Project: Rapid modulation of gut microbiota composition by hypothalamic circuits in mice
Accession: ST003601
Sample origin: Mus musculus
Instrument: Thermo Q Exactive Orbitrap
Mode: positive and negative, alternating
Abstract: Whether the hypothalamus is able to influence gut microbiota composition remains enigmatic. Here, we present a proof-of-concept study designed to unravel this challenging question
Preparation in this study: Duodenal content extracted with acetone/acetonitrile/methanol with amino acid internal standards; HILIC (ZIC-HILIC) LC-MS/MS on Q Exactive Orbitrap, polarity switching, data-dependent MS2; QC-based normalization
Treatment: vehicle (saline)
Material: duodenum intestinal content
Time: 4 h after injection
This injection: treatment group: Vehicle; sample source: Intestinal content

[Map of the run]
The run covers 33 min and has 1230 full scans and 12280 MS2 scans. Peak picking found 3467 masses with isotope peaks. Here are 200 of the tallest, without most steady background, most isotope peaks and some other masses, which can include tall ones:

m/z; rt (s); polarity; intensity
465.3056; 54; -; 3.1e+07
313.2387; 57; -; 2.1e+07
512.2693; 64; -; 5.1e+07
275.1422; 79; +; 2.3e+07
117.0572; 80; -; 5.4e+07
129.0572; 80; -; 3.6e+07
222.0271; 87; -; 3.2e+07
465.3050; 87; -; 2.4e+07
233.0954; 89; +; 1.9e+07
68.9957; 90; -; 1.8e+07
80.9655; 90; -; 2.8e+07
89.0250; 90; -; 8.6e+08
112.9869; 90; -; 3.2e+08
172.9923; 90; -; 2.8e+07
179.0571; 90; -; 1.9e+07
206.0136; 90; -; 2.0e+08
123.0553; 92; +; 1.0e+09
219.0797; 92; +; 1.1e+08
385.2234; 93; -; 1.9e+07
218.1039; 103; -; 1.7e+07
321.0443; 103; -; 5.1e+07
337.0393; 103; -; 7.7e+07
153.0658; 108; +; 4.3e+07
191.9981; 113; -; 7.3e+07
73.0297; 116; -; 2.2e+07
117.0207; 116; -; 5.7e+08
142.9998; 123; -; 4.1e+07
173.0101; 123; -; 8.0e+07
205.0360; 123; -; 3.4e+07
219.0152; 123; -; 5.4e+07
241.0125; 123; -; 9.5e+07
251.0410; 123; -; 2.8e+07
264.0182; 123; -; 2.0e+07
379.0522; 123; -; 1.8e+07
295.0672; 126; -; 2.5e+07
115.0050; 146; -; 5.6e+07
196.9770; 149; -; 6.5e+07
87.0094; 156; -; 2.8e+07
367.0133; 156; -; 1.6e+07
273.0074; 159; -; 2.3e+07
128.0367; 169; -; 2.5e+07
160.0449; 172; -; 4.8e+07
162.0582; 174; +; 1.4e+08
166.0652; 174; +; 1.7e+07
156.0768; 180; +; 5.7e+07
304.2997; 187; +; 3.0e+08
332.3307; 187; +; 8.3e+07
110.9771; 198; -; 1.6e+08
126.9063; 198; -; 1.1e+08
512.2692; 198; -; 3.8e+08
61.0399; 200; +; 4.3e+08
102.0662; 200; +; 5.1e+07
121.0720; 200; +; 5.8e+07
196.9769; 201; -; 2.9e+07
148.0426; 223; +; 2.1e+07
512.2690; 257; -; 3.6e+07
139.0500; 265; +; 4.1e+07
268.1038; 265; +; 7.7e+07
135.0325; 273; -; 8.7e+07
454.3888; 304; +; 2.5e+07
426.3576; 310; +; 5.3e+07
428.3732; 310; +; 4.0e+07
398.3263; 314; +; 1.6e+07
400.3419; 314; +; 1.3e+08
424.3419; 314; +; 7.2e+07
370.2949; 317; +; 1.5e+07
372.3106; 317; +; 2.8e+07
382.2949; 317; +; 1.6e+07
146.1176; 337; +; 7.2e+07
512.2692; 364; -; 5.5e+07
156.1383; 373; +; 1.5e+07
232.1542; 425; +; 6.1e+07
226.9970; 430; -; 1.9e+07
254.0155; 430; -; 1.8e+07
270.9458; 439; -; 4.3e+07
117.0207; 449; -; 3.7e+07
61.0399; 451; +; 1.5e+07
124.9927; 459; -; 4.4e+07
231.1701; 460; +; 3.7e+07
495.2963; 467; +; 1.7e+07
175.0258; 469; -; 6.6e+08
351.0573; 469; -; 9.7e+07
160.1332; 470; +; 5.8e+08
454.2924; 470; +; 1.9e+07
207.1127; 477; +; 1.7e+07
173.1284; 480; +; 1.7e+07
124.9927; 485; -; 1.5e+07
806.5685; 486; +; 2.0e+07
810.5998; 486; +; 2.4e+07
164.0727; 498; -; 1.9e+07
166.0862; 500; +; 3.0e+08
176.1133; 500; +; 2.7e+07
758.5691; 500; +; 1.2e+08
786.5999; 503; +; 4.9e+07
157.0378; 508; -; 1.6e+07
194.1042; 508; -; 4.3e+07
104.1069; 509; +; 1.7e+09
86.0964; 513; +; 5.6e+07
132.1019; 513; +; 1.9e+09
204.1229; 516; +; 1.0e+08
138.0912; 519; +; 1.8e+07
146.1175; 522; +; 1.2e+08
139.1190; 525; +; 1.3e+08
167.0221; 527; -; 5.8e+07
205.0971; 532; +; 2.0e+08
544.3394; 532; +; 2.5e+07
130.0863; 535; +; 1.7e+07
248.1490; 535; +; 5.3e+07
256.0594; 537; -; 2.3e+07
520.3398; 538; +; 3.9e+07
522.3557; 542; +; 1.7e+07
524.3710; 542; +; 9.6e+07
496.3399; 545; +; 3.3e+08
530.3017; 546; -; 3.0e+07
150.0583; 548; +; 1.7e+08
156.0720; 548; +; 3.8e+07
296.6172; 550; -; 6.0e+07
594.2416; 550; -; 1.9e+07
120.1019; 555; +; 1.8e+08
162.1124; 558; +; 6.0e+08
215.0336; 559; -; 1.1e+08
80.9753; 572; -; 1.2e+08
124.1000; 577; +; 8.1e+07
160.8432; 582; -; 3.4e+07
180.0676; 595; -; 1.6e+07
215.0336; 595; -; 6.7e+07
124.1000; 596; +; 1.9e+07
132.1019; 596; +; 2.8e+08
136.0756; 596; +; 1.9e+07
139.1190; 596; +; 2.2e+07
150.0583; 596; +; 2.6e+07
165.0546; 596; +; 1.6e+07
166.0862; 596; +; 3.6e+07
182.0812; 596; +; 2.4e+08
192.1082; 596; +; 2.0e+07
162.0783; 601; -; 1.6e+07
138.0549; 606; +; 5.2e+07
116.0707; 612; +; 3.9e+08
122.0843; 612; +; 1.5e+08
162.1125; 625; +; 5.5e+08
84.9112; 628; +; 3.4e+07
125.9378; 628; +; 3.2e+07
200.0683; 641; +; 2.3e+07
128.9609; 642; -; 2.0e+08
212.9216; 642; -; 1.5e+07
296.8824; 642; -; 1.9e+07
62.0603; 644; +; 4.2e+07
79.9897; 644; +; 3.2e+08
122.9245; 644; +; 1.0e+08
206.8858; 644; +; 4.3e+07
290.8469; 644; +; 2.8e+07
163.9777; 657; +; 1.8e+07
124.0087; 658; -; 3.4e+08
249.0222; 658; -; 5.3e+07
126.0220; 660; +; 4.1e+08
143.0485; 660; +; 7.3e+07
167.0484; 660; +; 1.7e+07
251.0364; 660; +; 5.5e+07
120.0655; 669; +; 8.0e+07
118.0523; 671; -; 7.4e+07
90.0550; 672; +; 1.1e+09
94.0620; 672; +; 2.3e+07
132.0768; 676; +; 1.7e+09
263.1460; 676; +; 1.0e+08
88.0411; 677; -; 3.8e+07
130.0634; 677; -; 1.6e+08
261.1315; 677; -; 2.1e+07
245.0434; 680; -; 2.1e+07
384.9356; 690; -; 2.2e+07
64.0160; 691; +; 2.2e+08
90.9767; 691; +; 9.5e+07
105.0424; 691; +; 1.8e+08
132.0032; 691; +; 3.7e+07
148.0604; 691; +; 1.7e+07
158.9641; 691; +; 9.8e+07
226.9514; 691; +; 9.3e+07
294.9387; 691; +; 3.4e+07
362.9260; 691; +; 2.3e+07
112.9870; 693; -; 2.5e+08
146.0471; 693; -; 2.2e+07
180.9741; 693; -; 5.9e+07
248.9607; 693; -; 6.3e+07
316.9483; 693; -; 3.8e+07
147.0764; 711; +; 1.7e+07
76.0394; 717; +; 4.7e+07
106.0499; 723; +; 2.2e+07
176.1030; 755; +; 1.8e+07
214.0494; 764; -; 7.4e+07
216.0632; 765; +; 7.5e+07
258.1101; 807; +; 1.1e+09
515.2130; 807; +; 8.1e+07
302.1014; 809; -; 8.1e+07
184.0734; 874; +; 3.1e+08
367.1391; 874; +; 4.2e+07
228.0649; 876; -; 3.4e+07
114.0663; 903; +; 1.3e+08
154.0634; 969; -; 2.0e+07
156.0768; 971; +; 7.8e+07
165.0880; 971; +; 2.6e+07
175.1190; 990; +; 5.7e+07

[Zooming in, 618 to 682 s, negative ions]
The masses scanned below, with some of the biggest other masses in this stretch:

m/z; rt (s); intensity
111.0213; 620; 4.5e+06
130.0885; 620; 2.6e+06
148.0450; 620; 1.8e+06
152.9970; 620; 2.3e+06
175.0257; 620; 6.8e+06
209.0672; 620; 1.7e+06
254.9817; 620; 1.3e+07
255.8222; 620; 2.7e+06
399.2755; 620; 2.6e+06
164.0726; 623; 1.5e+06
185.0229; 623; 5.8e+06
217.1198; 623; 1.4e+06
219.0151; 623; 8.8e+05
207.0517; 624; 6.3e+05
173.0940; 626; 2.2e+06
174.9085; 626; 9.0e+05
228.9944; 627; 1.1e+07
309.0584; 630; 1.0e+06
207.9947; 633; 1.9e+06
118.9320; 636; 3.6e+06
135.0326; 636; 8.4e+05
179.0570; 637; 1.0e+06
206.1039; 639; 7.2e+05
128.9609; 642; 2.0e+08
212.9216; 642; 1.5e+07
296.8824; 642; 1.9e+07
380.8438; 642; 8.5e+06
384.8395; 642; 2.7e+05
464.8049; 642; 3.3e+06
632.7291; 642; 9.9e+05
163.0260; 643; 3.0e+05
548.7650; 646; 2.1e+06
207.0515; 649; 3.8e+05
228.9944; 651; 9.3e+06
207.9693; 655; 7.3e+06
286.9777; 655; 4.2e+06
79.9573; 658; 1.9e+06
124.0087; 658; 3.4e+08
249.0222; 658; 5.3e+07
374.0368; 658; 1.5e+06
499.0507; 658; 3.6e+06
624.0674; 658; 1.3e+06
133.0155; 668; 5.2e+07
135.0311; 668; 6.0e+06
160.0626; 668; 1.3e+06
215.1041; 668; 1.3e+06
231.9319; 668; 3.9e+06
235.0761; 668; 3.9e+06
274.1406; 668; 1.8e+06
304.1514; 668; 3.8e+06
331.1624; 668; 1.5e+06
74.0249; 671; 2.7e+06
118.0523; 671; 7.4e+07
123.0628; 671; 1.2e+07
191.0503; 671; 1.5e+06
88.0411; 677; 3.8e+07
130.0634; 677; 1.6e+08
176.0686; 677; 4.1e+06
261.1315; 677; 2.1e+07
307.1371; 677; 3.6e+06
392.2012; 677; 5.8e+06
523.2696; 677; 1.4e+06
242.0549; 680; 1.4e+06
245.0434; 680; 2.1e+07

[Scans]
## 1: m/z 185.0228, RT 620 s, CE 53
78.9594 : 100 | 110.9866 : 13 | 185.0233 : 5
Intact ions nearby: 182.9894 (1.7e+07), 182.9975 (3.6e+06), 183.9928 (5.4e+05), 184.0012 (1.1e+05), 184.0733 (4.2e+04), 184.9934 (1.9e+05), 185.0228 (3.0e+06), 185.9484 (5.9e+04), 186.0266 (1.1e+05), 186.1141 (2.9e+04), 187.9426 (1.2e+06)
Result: Reads as inorganic or metal-containing ion. Estimated probability 0.80.

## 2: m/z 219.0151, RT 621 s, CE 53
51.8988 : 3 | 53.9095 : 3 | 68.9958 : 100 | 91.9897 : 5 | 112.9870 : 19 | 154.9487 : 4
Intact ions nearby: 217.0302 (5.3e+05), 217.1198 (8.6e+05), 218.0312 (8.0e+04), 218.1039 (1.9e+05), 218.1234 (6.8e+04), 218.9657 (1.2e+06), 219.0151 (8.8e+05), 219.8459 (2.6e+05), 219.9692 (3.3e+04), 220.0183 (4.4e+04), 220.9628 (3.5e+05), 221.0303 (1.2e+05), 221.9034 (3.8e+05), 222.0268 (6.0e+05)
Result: Best ion formula, uncertain: C7H7O8-. This ion alone may not settle the call. Much of the strong signal is not assigned to this ion. The spectrum may be mixed.

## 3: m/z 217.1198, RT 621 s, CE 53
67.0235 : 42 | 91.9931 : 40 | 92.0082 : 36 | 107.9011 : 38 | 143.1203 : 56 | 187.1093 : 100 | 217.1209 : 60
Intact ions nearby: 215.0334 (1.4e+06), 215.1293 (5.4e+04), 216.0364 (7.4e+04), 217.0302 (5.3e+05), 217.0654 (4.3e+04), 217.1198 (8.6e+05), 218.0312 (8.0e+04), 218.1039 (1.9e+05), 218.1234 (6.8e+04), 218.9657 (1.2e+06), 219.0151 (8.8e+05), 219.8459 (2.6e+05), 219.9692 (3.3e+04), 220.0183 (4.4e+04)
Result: Best ion formula, uncertain: C9H17N2O4-. This scan alone may not settle the call.

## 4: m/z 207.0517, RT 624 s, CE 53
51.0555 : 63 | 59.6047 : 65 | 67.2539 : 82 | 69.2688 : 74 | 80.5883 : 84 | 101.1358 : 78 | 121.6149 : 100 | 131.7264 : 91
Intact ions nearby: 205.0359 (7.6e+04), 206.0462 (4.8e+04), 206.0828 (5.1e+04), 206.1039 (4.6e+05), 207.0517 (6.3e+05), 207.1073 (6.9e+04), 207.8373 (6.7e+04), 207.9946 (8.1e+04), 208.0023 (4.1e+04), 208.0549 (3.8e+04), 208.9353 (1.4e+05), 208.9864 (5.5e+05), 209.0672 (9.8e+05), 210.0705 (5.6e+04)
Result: Best ion formula, uncertain: C7H11O7-. This scan alone may not settle the call. Much of the strong signal is not assigned to this ion.

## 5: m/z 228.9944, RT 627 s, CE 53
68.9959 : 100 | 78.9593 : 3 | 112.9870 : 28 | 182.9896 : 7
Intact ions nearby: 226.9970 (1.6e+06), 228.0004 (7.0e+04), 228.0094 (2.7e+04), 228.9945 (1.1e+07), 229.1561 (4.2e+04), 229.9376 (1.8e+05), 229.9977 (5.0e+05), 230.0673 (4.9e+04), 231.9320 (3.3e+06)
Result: Best ion formula, uncertain: C4H3F6O4-. Estimated probability 0.84.
Peak formulas, by exact mass:
- 182.9896 C3HF6O2- loss of CH2O2
- 68.9959 CF3-

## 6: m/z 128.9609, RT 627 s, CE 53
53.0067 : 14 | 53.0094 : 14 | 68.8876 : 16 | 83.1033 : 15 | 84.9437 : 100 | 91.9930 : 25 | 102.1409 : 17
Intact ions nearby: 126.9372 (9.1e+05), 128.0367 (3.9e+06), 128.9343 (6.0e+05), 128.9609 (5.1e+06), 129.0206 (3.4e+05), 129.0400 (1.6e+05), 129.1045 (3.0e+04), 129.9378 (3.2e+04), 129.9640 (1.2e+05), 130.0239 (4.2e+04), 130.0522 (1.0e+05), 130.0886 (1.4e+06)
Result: Reads as inorganic or metal-containing ion. This scan alone may not settle the call. Estimated probability 0.78.

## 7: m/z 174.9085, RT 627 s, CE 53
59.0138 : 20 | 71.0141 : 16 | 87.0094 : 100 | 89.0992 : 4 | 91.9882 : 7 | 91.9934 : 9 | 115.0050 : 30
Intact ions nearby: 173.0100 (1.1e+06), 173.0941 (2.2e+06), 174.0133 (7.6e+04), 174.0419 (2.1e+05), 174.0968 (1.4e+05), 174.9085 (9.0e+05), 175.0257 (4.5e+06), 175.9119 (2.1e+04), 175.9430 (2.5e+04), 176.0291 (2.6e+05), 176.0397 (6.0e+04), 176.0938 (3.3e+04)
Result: Not annotated. The spectrum may be mixed.

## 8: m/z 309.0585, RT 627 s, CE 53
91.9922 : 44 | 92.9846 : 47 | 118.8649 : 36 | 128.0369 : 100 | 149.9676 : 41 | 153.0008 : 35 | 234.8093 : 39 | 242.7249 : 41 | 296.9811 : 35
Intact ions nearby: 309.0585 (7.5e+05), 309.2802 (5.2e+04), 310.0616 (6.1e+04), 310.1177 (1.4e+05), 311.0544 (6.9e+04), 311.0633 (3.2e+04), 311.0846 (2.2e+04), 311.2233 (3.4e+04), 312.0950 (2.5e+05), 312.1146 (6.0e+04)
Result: Reads as inorganic or metal-containing ion. Estimated probability 0.65.

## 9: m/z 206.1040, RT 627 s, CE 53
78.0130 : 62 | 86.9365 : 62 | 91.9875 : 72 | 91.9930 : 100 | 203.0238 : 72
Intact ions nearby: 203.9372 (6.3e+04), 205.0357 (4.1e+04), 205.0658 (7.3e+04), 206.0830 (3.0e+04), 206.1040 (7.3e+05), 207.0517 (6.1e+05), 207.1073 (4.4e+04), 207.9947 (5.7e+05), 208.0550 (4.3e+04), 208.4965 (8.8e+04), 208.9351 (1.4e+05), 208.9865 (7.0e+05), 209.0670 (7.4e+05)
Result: Best ion formula, uncertain: C8H16NO5-. This scan alone may not settle the call. Much of the strong signal is not assigned to this ion.

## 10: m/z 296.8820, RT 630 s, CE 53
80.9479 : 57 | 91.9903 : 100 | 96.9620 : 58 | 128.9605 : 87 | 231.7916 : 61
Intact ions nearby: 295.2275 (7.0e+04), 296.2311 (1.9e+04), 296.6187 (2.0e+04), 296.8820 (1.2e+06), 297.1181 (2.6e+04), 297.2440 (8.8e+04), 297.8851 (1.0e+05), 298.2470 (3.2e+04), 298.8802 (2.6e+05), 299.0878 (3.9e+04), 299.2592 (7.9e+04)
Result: Reads as inorganic or metal-containing ion. Estimated probability 0.65.

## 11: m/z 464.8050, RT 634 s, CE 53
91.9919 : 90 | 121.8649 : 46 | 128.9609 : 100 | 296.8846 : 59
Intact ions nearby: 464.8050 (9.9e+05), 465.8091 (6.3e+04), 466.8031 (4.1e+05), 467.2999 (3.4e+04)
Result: Reads as inorganic or metal-containing ion. This scan alone may not settle the call. Estimated probability 0.78.

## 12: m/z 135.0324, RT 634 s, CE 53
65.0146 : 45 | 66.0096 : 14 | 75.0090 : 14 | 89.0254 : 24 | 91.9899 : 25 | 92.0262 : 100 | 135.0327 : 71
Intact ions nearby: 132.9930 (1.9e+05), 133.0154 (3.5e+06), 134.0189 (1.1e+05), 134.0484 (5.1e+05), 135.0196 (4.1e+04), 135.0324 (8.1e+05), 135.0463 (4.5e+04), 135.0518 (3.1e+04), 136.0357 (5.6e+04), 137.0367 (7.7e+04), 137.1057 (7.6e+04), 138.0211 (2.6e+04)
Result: Precursor loses HNCO to 92.0262.

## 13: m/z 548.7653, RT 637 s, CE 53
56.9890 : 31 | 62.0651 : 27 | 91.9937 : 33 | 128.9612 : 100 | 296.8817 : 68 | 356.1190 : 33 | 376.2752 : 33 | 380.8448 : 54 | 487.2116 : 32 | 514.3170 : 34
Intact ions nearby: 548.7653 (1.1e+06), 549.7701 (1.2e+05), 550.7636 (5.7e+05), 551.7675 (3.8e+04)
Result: Reads as inorganic or metal-containing ion. This scan alone may not settle the call. Estimated probability 0.78.

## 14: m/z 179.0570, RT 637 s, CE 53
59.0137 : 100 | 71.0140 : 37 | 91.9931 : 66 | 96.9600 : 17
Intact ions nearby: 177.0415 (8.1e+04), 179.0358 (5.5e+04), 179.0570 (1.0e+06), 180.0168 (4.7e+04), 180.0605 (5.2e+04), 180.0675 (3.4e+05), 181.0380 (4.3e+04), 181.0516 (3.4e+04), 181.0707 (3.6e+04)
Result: Best ion formula, uncertain: C7H7N4O2-. This scan alone may not settle the call. Estimated probability 0.80.
Peak formulas, by exact mass:
- 71.0140 C3H3O2-
- 59.0137 C2H3O2-

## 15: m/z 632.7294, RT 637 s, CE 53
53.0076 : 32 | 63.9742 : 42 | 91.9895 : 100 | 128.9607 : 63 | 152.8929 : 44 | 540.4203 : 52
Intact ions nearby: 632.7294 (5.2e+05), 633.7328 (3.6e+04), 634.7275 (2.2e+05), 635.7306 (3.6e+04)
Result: Reads as inorganic or metal-containing ion. This scan alone may not settle the call. Estimated probability 0.78.

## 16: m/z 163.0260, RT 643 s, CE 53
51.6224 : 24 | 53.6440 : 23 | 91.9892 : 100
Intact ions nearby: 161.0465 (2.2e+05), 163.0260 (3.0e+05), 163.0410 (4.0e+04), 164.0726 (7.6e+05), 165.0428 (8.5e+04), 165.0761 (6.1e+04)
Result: Best ion formula, uncertain: C6H3N4O2-. This scan alone may not settle the call.

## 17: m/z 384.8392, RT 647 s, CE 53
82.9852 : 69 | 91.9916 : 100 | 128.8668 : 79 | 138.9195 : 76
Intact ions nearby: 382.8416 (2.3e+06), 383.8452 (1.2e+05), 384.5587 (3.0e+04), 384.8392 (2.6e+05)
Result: Reads as inorganic or metal-containing ion. Estimated probability 0.65.

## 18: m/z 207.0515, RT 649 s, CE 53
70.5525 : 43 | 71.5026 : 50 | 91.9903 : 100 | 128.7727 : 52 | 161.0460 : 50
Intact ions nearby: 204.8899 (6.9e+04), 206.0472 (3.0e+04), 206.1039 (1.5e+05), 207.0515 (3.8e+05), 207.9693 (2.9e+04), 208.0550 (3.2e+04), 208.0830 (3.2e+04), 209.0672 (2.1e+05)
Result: Best ion formula, uncertain: C7H11O7-. This scan alone may not settle the call. Estimated probability 0.89.
Peak formulas, by exact mass:
- 161.0460 C6H9O5- loss of CH2O2

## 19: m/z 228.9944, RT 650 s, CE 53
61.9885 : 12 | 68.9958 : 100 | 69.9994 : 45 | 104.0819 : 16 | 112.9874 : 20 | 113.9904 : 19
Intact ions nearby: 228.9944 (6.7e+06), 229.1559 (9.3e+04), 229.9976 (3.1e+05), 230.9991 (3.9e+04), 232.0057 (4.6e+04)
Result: Best ion formula, uncertain: C4H3F6O4-. This scan alone may not settle the call.

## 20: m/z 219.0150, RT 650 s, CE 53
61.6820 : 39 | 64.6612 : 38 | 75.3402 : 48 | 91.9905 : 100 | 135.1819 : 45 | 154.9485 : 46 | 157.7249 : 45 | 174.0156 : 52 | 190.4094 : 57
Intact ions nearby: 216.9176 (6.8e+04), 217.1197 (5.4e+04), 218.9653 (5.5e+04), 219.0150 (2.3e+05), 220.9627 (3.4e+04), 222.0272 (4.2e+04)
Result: Reads as inorganic or metal-containing ion. This scan alone may not settle the call. Estimated probability 0.78.

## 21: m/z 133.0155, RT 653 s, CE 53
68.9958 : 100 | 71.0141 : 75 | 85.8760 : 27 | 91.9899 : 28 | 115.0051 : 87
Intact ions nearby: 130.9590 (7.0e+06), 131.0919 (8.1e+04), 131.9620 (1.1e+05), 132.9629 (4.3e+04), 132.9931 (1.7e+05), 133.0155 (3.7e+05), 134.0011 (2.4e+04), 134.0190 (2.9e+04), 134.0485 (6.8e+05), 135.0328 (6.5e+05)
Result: Best ion formula, uncertain: C5HN4O-. This scan alone may not settle the call. Much of the strong signal is not assigned to this ion.

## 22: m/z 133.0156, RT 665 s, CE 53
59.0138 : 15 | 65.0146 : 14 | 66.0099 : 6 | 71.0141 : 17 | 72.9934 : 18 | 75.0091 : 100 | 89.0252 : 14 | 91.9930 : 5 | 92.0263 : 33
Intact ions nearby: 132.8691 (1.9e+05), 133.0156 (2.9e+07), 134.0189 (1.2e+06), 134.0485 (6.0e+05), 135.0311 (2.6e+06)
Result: Ion formula C4H5O5-; adduct and structure open. Estimated probability 0.90.
Peak formulas, by exact mass:
- 89.0252 C3H5O3- loss of CO2
- 75.0091 C2H3O3- loss of C2H2O2
- 72.9934 C2HO3- loss of C2H4O2
- 71.0141 C3H3O2- loss of CH2O3
- 59.0138 C2H3O2- loss of C2H2O3

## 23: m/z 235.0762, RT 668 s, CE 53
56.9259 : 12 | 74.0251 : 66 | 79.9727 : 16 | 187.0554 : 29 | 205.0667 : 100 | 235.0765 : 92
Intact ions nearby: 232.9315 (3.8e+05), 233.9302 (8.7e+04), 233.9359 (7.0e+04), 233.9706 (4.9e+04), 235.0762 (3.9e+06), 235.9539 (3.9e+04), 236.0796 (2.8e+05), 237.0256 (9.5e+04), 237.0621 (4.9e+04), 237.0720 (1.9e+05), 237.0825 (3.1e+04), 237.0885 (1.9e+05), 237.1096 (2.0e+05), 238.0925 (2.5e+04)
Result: Precursor loses CH2O to 205.0667. Low-mass fragments fit 74.0251 C2H4NO2-. Often a marker: 74.0251 (glycinate); isomers are possible.

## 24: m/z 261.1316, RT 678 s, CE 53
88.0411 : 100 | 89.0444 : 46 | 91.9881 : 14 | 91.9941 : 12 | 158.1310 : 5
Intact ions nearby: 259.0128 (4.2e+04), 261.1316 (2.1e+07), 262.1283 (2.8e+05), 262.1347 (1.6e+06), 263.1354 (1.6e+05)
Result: Best ion formula, uncertain: C8H17N6O4-. This scan alone may not settle the call. Estimated probability 0.80.
Peak formulas, by exact mass:
- 158.1310 C7H16N3O-
- 88.0411 C3H6NO2-

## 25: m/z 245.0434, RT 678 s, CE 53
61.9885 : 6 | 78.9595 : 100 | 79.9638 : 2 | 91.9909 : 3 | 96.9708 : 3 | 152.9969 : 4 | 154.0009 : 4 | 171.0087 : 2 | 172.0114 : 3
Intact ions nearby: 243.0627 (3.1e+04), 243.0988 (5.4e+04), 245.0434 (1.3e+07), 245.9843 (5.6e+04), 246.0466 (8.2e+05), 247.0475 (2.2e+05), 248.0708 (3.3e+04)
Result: [M-H]- of C6H15O8P; best candidate, uncertain: glycero-3-phospho-(1'-glycerol), O=P(O)(OCC(O)CO)OCC(O)CO. Estimated probability 0.56.
Structure candidates for C6H15O8P [M-H]-, most likely first:
- glycero-3-phospho-(1'-glycerol), O=P(O)(OCC(O)CO)OCC(O)CO 0.56
- bis(1,3-dihydroxypropan-2-yl) hydrogen phosphate, O=P(O)(OC(CO)CO)OC(CO)CO 0.08
- something else 0.36
Peak formulas, by exact mass:
- 152.9969 C3H6O5P- loss of C3H8O3
- 78.9595 O3P-

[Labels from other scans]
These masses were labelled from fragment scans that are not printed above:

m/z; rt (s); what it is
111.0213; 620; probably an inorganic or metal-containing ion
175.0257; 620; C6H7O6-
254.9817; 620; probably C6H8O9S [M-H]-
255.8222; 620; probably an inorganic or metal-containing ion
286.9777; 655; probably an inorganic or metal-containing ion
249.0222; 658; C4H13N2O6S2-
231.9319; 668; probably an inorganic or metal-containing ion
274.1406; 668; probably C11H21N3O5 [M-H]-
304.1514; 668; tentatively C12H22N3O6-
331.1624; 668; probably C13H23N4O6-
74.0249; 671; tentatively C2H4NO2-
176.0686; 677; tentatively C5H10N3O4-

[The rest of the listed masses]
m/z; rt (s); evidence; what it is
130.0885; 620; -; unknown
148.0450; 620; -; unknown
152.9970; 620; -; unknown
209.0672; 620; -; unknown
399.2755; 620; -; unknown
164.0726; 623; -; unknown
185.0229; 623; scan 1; probably an inorganic or metal-containing ion
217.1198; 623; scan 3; tentatively C9H17N2O4-
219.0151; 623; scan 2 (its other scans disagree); tentatively C7H7O8- (the spectrum may be mixed)
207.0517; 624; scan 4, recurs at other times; tentatively C7H11O7- (the spectrum may be mixed) (perhaps background, or a peak's tail)
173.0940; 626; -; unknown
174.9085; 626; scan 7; unknown
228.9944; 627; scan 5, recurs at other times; tentatively C4H3F6O4- (perhaps background, or a peak's tail)
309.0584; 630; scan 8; probably an inorganic or metal-containing ion
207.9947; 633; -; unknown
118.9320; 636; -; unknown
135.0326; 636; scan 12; unknown
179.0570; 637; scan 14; tentatively C7H7N4O2-
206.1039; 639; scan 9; tentatively C8H16NO5- (the spectrum may be mixed)
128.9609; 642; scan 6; probably an inorganic or metal-containing ion
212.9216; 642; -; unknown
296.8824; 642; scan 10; probably an inorganic or metal-containing ion
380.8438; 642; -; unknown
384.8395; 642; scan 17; probably an inorganic or metal-containing ion
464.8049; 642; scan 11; probably an inorganic or metal-containing ion
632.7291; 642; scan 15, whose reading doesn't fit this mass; unknown
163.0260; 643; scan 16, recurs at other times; tentatively C6H3N4O2- (perhaps background, or a peak's tail)
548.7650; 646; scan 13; probably an inorganic or metal-containing ion
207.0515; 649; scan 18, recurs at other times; tentatively C7H11O7- (perhaps background, or a peak's tail)
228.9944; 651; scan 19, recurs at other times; tentatively C4H3F6O4- (perhaps background, or a peak's tail)
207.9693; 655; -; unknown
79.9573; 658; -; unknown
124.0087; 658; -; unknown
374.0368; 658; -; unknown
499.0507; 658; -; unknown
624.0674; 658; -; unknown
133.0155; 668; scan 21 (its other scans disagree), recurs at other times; tentatively C5HN4O- (the spectrum may be mixed) (perhaps background, or a peak's tail)
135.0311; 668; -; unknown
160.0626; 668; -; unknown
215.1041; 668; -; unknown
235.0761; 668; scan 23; unknown
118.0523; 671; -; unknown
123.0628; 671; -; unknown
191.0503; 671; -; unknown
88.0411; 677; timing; probably an in-source fragment of the molecule that gives 261.1315 (tentatively C8H18N6O4)
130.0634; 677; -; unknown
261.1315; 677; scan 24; tentatively C8H17N6O4-, which with 307.1371, 523.2696 and 88.0411 fits [M-H]- of C8H18N6O4
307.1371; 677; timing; probably [M+HCOO]- of the molecule that gives 261.1315 (tentatively C8H18N6O4)
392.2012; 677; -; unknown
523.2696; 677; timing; probably [2M-H]- of the molecule that gives 261.1315 (tentatively C8H18N6O4)
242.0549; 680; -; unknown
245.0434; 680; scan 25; tentatively glycero-3-phospho-(1'-glycerol), C6H15O8P [M-H]-

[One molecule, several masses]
- At 677 s, 4 masses probably come from one molecule, C8H18N6O4: 261.1315 [M-H]-, 307.1371 [M+HCOO]-, 523.2696 [2M-H]- and 88.0411 fragment.